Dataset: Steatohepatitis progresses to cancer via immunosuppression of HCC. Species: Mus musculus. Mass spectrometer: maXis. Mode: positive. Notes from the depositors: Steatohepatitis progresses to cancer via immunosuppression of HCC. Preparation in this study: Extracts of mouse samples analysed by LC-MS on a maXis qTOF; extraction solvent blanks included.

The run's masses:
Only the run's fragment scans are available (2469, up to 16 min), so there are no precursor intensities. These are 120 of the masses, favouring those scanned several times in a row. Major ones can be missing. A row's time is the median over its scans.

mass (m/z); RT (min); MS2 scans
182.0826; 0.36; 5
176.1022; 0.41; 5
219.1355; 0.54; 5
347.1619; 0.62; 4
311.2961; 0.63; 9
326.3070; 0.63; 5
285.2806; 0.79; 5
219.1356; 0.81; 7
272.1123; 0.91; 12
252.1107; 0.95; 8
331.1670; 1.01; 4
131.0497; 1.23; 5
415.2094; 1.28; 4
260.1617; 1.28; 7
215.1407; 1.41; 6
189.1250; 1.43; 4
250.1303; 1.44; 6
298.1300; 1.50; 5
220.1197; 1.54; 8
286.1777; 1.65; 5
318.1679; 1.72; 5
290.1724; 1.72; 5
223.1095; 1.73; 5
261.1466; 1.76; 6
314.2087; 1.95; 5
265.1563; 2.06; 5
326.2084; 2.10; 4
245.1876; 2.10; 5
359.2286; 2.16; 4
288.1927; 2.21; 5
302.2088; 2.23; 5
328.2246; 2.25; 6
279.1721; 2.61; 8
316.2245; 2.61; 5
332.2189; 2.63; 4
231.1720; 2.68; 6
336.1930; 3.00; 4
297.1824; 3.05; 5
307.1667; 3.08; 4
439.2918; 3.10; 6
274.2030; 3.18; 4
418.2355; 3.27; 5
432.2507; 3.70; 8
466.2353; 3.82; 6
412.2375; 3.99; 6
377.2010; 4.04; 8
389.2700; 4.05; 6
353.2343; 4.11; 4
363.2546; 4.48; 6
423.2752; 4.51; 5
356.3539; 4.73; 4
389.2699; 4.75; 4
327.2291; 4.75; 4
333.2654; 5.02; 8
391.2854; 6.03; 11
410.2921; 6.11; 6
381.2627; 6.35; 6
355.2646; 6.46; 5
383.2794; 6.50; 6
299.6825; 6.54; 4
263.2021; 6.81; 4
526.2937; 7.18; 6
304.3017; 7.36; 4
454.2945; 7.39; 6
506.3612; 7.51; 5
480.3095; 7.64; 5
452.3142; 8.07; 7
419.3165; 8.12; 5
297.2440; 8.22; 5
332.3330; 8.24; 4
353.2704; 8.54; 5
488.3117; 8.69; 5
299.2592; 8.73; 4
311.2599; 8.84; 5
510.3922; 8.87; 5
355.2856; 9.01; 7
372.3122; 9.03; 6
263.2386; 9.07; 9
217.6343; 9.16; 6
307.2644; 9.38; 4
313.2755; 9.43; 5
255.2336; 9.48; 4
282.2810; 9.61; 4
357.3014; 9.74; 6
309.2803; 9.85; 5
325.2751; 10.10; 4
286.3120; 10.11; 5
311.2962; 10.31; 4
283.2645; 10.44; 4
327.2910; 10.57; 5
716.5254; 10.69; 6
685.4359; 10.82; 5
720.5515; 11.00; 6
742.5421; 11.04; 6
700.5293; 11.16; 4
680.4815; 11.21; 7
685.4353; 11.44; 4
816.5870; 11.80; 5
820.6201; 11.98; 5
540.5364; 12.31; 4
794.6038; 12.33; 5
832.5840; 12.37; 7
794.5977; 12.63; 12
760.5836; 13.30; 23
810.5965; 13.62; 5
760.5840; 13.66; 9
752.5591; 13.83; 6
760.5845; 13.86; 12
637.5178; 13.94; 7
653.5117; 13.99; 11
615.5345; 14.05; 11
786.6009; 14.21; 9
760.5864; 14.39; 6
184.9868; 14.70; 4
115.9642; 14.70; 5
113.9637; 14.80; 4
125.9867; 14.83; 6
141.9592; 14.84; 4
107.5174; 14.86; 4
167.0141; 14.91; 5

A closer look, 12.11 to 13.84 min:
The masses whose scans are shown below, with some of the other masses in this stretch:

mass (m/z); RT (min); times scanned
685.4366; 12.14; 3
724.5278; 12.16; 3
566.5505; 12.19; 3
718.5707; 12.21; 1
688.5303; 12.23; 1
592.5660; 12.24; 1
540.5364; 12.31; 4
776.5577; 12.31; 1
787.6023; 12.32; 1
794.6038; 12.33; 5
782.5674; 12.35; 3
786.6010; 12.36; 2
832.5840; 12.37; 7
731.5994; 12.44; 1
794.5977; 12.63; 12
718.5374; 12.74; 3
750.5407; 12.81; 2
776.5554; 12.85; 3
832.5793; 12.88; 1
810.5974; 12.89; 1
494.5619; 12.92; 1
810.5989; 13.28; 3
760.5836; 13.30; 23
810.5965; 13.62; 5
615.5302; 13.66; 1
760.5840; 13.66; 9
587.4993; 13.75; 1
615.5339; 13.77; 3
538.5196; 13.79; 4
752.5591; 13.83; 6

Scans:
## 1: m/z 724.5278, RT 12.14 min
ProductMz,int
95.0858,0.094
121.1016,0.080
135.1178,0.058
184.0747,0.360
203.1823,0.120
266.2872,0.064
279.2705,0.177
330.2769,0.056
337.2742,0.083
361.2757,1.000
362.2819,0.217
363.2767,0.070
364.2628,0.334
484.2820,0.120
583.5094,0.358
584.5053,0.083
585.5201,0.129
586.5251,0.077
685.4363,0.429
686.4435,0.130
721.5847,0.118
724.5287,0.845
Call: The ion is C41H75NO7P+. (p = 0.99). Likely class: Glycerophospholipids.
Fragment ions: 95.0858: C7H11+; 121.1016: C9H13+; 135.1178: C10H15+; 266.2872: C18H36N+; 279.2705: C19H35O+; 337.2742: C21H37O3+; 361.2757: C23H37O3+; 484.2820: C25H43NO6P+; 583.5094: C39H67O3+; 584.5053: C38H66NO3+; 724.5287: C41H75NO7P+ precursor

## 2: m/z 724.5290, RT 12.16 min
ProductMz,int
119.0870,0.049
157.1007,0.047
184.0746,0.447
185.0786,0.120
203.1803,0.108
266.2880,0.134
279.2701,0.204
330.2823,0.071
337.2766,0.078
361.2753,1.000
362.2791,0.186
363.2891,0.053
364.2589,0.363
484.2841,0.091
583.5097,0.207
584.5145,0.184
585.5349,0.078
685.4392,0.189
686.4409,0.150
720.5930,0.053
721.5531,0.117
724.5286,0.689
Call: The ion is C41H75NO7P+. (p = 1.00). Likely class: Glycerophospholipids.
Fragment ions: 119.0870: C9H11+; 157.1007: C12H13+; 203.1803: C15H23+; 279.2701: C19H35O+; 330.2823: C22H36NO+; 337.2766: C21H37O3+; 361.2753: C23H37O3+; 363.2891: C23H39O3+; 364.2589: C18H39NO4P+; 484.2841: C25H43NO6P+; 583.5097: C39H67O3+; 584.5145: C35H71NO3P+; 724.5286: C41H75NO7P+ precursor

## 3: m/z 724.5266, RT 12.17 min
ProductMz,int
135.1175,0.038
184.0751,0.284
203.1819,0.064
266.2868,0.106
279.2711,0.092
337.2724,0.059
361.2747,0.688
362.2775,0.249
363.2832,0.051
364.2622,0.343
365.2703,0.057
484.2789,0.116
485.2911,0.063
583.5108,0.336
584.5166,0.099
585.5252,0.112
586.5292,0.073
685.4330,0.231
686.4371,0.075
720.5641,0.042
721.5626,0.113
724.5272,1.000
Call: The ion is C41H75NO7P+. (p = 0.99). Likely class: Glycerophospholipids.
Fragment ions: 135.1175: C10H15+; 203.1819: C15H23+; 266.2868: C18H36N+; 279.2711: C19H35O+; 337.2724: C21H37O3+; 361.2747: C23H37O3+; 365.2703: C22H37O4+; 484.2789: C25H43NO6P+; 583.5108: C39H67O3+; 585.5252: C39H69O3+; 724.5272: C41H75NO7P+ precursor

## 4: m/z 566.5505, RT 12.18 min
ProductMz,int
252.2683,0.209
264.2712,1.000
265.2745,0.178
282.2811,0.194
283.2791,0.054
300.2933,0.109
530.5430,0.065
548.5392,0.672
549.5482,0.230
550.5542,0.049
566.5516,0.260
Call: Level 3: Cer 18:1;O2/18:0 | C36H71NO3 | [M+H]+.
Fragment ions: 252.2683: C17H34N+; 264.2712: C18H34N+; 282.2811: C18H36NO+; 300.2933: C18H38NO2+; 548.5392: C36H70NO2+ (H2O lost); 566.5516: C36H72NO3+ precursor

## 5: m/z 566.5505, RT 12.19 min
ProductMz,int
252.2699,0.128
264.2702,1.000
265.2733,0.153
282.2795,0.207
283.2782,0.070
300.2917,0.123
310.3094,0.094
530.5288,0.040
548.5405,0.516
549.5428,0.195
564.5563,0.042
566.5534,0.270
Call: Level 3: Cer 18:1;O2/18:0 | C36H71NO3 | [M+H]+.
Fragment ions: 252.2699: C17H34N+; 264.2702: C18H34N+; 282.2795: C18H36NO+; 300.2917: C18H38NO2+; 310.3094: C20H40NO+; 530.5288: C36H68NO+ (2 H2O lost); 548.5405: C36H70NO2+ (H2O lost); 566.5534: C36H72NO3+ precursor

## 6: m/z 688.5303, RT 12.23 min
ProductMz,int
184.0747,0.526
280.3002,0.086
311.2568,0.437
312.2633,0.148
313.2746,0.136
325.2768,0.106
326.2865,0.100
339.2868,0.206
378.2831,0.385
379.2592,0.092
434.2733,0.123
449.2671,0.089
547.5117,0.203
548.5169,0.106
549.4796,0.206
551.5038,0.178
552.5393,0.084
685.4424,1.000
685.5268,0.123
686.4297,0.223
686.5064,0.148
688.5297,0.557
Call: Ion formula probably C38H75NO7P+. (p = 0.64). Likely class: Glycerophospholipids.
Fragment ions: 280.3002: C19H38N+; 311.2568: C19H35O3+; 313.2746: C19H37O3+; 326.2865: C23H36N+; 339.2868: C21H39O3+; 379.2592: C19H40O5P+; 449.2671: C22H42O7P+; 547.5117: C36H67O3+; 548.5169: C32H71NO3P+; 551.5038: C35H67O4+; 552.5393: C35H70NO3+; 688.5297: C38H75NO7P+ precursor

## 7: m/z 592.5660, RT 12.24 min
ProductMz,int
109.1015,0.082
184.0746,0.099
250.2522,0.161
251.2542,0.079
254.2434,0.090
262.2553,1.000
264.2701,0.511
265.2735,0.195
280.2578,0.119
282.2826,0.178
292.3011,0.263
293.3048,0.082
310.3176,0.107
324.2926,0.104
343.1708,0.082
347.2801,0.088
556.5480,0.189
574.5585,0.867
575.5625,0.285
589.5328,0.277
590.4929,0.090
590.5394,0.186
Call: ceramide; Cer 38:2;O2; C38H73NO3; [M+H]+.
Fragment ions: 109.1015: C8H13+; 250.2522: C17H32N+; 262.2553: C18H32N+; 264.2701: C18H34N+; 282.2826: C18H36NO+; 292.3011: C20H38N+; 324.2926: C20H38NO2+; 556.5480: C38H70NO+ (2 H2O lost); 574.5585: C38H72NO2+ (H2O lost)

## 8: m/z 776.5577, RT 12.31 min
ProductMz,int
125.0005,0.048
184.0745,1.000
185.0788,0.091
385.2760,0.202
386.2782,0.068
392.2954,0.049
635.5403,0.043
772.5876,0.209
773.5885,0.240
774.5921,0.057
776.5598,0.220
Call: Ion C45H79NO7P+, likely [M+H]+ of C45H78NO7P; structure open. (p = 0.91). Likely class: Glycerophospholipids.
Fragment ions: 125.0005: C2H6O4P+; 635.5403: C43H71O3+; 776.5598: C45H79NO7P+ precursor

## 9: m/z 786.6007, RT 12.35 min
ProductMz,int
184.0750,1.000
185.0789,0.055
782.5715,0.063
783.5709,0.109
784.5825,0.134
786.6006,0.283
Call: The ion is C44H85NO8P+. (p = 1.00) Likely class: Glycerophospholipids.

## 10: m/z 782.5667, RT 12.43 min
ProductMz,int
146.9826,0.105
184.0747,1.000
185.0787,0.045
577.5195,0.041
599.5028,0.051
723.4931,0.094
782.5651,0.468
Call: The ion is C42H82NNaO8P+. (p = 0.97). Likely class: Glycerophospholipids.
Fragment ions: 146.9826: C2H5NaO4P+; 723.4931: C39H73NaO8P+ (C3H9N lost); 782.5651: C42H82NNaO8P+ precursor

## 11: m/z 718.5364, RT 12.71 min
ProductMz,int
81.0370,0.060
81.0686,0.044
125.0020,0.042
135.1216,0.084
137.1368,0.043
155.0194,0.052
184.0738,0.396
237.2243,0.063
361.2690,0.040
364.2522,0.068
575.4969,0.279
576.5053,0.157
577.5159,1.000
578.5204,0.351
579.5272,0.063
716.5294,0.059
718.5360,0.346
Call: The ion is C39H77NO8P+. (p = 0.99). Likely class: Glycerophospholipids.
Fragment ions: 81.0686: C6H9+; 184.0738: C5H15NO4P+; 718.5360: C39H77NO8P+ precursor

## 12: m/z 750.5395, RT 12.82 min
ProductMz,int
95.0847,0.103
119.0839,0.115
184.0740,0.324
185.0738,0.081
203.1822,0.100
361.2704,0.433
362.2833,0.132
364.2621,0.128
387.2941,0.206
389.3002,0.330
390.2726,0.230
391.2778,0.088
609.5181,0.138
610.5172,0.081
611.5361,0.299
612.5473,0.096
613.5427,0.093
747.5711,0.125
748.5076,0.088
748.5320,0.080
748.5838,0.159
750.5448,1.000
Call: Ion formula probably C43H77NO7P+. (p = 0.74). Likely class: Glycerophospholipids.
Fragment ions: 95.0847: C7H11+; 184.0740: C5H15NO4P+; 750.5448: C43H77NO7P+ precursor

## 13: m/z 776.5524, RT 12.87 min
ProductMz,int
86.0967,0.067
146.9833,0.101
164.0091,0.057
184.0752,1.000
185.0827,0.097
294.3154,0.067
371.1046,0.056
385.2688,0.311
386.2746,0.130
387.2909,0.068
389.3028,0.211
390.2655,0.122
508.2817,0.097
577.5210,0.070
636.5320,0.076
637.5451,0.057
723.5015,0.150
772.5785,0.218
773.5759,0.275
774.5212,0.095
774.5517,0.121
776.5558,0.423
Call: Ion C45H79NO7P+, likely [M+H]+ of C45H78NO7P; structure open. (p = 0.86). Likely class: Glycerophospholipids. A better scan would help confirm this.
Fragment ions: 86.0967: C5H12N+; 146.9833: C4H4O4P+; 185.0827: C9H13O4+; 294.3154: C20H40N+; 387.2909: C25H39O3+; 389.3028: C25H41O3+; 390.2655: C23H36NO4+; 508.2817: C27H43NO6P+; 577.5210: C37H69O4+

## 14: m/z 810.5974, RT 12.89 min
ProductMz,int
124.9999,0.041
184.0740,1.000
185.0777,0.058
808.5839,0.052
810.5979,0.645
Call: Ion C46H85NO8P+, likely [M+H]+ of C46H84NO8P; structure open. (p = 0.97). Likely class: Glycerophospholipids.
Fragment ions: 124.9999: C2H6O4P+; 184.0740: C5H15NO4P+; 810.5979: C46H85NO8P+ precursor

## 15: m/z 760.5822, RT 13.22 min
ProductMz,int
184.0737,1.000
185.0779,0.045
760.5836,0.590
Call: PC 34:1, C42H82NO8P, [M+H]+; phosphatidylcholine by its class-specific fragments.
Fragment ions: 184.0737: C5H15NO4P+; 760.5836: C42H83NO8P+ precursor

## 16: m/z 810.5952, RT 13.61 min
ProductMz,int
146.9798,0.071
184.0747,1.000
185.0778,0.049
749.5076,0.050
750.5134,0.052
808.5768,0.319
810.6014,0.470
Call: Ion C46H85NO8P+, likely [M+H]+ of C46H84NO8P; structure open. (p = 0.94) Likely class: Glycerophospholipids.

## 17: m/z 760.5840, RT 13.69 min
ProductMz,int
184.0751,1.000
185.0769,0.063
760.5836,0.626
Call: Ion C42H83NO8P+, likely [M+H]+ of C42H82NO8P; structure open. (p = 0.96) Likely class: Glycerophospholipids.

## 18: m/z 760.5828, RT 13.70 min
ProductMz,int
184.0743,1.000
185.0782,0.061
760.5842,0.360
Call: Ion C42H83NO8P+, likely [M+H]+ of C42H82NO8P; structure open. (p = 0.98) Likely class: Glycerophospholipids.

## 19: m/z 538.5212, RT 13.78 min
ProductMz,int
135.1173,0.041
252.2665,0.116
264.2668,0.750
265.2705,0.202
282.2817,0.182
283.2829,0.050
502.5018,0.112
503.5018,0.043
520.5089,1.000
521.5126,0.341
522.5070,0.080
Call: The fragments point to ceramide: Cer 18:1;O2/16:0, C34H67NO3, [M+H]+.
Fragment ions: 135.1173: C10H15+; 252.2665: C17H34N+; 264.2668: C18H34N+; 282.2817: C18H36NO+; 502.5018: C34H64NO+ (2 H2O lost); 520.5089: C34H66NO2+ (H2O lost)

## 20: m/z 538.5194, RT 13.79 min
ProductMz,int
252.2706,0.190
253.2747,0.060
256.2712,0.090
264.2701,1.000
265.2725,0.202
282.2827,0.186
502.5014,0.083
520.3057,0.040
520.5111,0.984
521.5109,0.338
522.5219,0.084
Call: ceramide; Cer 18:1;O2/16:0; C34H67NO3; [M+H]+.
Fragment ions: 252.2706: C17H34N+; 264.2701: C18H34N+; 502.5014: C34H64NO+ (2 H2O lost); 520.5111: C34H66NO2+ (H2O lost)

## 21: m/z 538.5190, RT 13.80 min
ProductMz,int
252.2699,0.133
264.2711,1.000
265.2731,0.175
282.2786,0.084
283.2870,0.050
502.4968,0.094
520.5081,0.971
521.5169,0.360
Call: The fragments point to ceramide: Cer 18:1;O2/16:0, C34H67NO3, [M+H]+.
Fragment ions: 252.2699: C17H34N+; 264.2711: C18H34N+; 282.2786: C18H36NO+; 502.4968: C34H64NO+ (2 H2O lost); 520.5081: C34H66NO2+ (H2O lost)

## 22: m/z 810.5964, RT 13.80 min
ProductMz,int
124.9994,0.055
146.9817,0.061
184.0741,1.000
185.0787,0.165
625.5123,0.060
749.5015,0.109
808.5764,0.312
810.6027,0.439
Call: Ion C46H85NO8P+, likely [M+H]+ of C46H84NO8P; structure open. (p = 0.91). Likely class: Glycerophospholipids.
Fragment ions: 124.9994: C2H6O4P+; 184.0741: C5H15NO4P+; 625.5123: C34H74O7P+; 810.6027: C46H85NO8P+ precursor

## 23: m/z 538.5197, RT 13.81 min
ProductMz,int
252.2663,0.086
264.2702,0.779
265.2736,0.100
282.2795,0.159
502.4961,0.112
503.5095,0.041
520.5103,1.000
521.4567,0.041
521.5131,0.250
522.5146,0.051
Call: Cer 18:1;O2/16:0, C34H67NO3, [M+H]+; ceramide by its class-specific fragments.
Fragment ions: 264.2702: C18H34N+; 282.2795: C18H36NO+; 502.4961: C34H64NO+ (2 H2O lost); 520.5103: C34H66NO2+ (H2O lost)

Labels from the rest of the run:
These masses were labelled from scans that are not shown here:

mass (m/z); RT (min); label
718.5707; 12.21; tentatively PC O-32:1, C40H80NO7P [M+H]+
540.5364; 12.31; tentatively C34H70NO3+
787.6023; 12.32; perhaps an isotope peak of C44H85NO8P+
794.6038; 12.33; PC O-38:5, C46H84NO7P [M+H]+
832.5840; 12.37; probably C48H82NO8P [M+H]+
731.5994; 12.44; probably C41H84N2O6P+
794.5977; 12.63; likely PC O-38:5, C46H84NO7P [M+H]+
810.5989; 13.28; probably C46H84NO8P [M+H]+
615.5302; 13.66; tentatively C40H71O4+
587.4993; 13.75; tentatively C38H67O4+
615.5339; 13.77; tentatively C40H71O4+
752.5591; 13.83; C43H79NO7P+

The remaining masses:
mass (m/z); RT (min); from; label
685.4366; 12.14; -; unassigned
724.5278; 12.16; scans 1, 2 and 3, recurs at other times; C41H75NO7P+ (perhaps background, or a peak's tail)
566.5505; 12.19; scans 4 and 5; Cer 18:1;O2/18:0, C36H71NO3 [M+H]+
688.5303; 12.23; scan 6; tentatively C38H75NO7P+
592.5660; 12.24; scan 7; Cer 38:2;O2, C38H73NO3 [M+H]+
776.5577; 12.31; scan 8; probably C45H78NO7P [M+H]+
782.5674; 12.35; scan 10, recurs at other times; C42H82NNaO8P+ (perhaps background, or a peak's tail)
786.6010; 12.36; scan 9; C44H85NO8P+
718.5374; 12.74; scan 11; C39H77NO8P+
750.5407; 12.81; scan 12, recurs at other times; tentatively C43H77NO7P+ (perhaps background, or a peak's tail)
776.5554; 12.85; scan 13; probably C45H78NO7P [M+H]+
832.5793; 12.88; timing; probably [M+Na]+ of the molecule that gives 810.5974 (C46H84NO8P)
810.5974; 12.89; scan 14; probably C46H84NO8P [M+H]+
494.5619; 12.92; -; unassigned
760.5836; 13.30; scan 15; PC 34:1, C42H82NO8P [M+H]+
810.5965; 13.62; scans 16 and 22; probably C46H84NO8P [M+H]+
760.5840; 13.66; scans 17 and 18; probably C42H82NO8P [M+H]+
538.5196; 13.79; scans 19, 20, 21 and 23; Cer 18:1;O2/16:0, C34H67NO3 [M+H]+

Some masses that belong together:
- At 12.89 min, 2 masses probably come from one molecule, C46H84NO8P: 810.5974 [M+H]+ and 832.5793 [M+Na]+.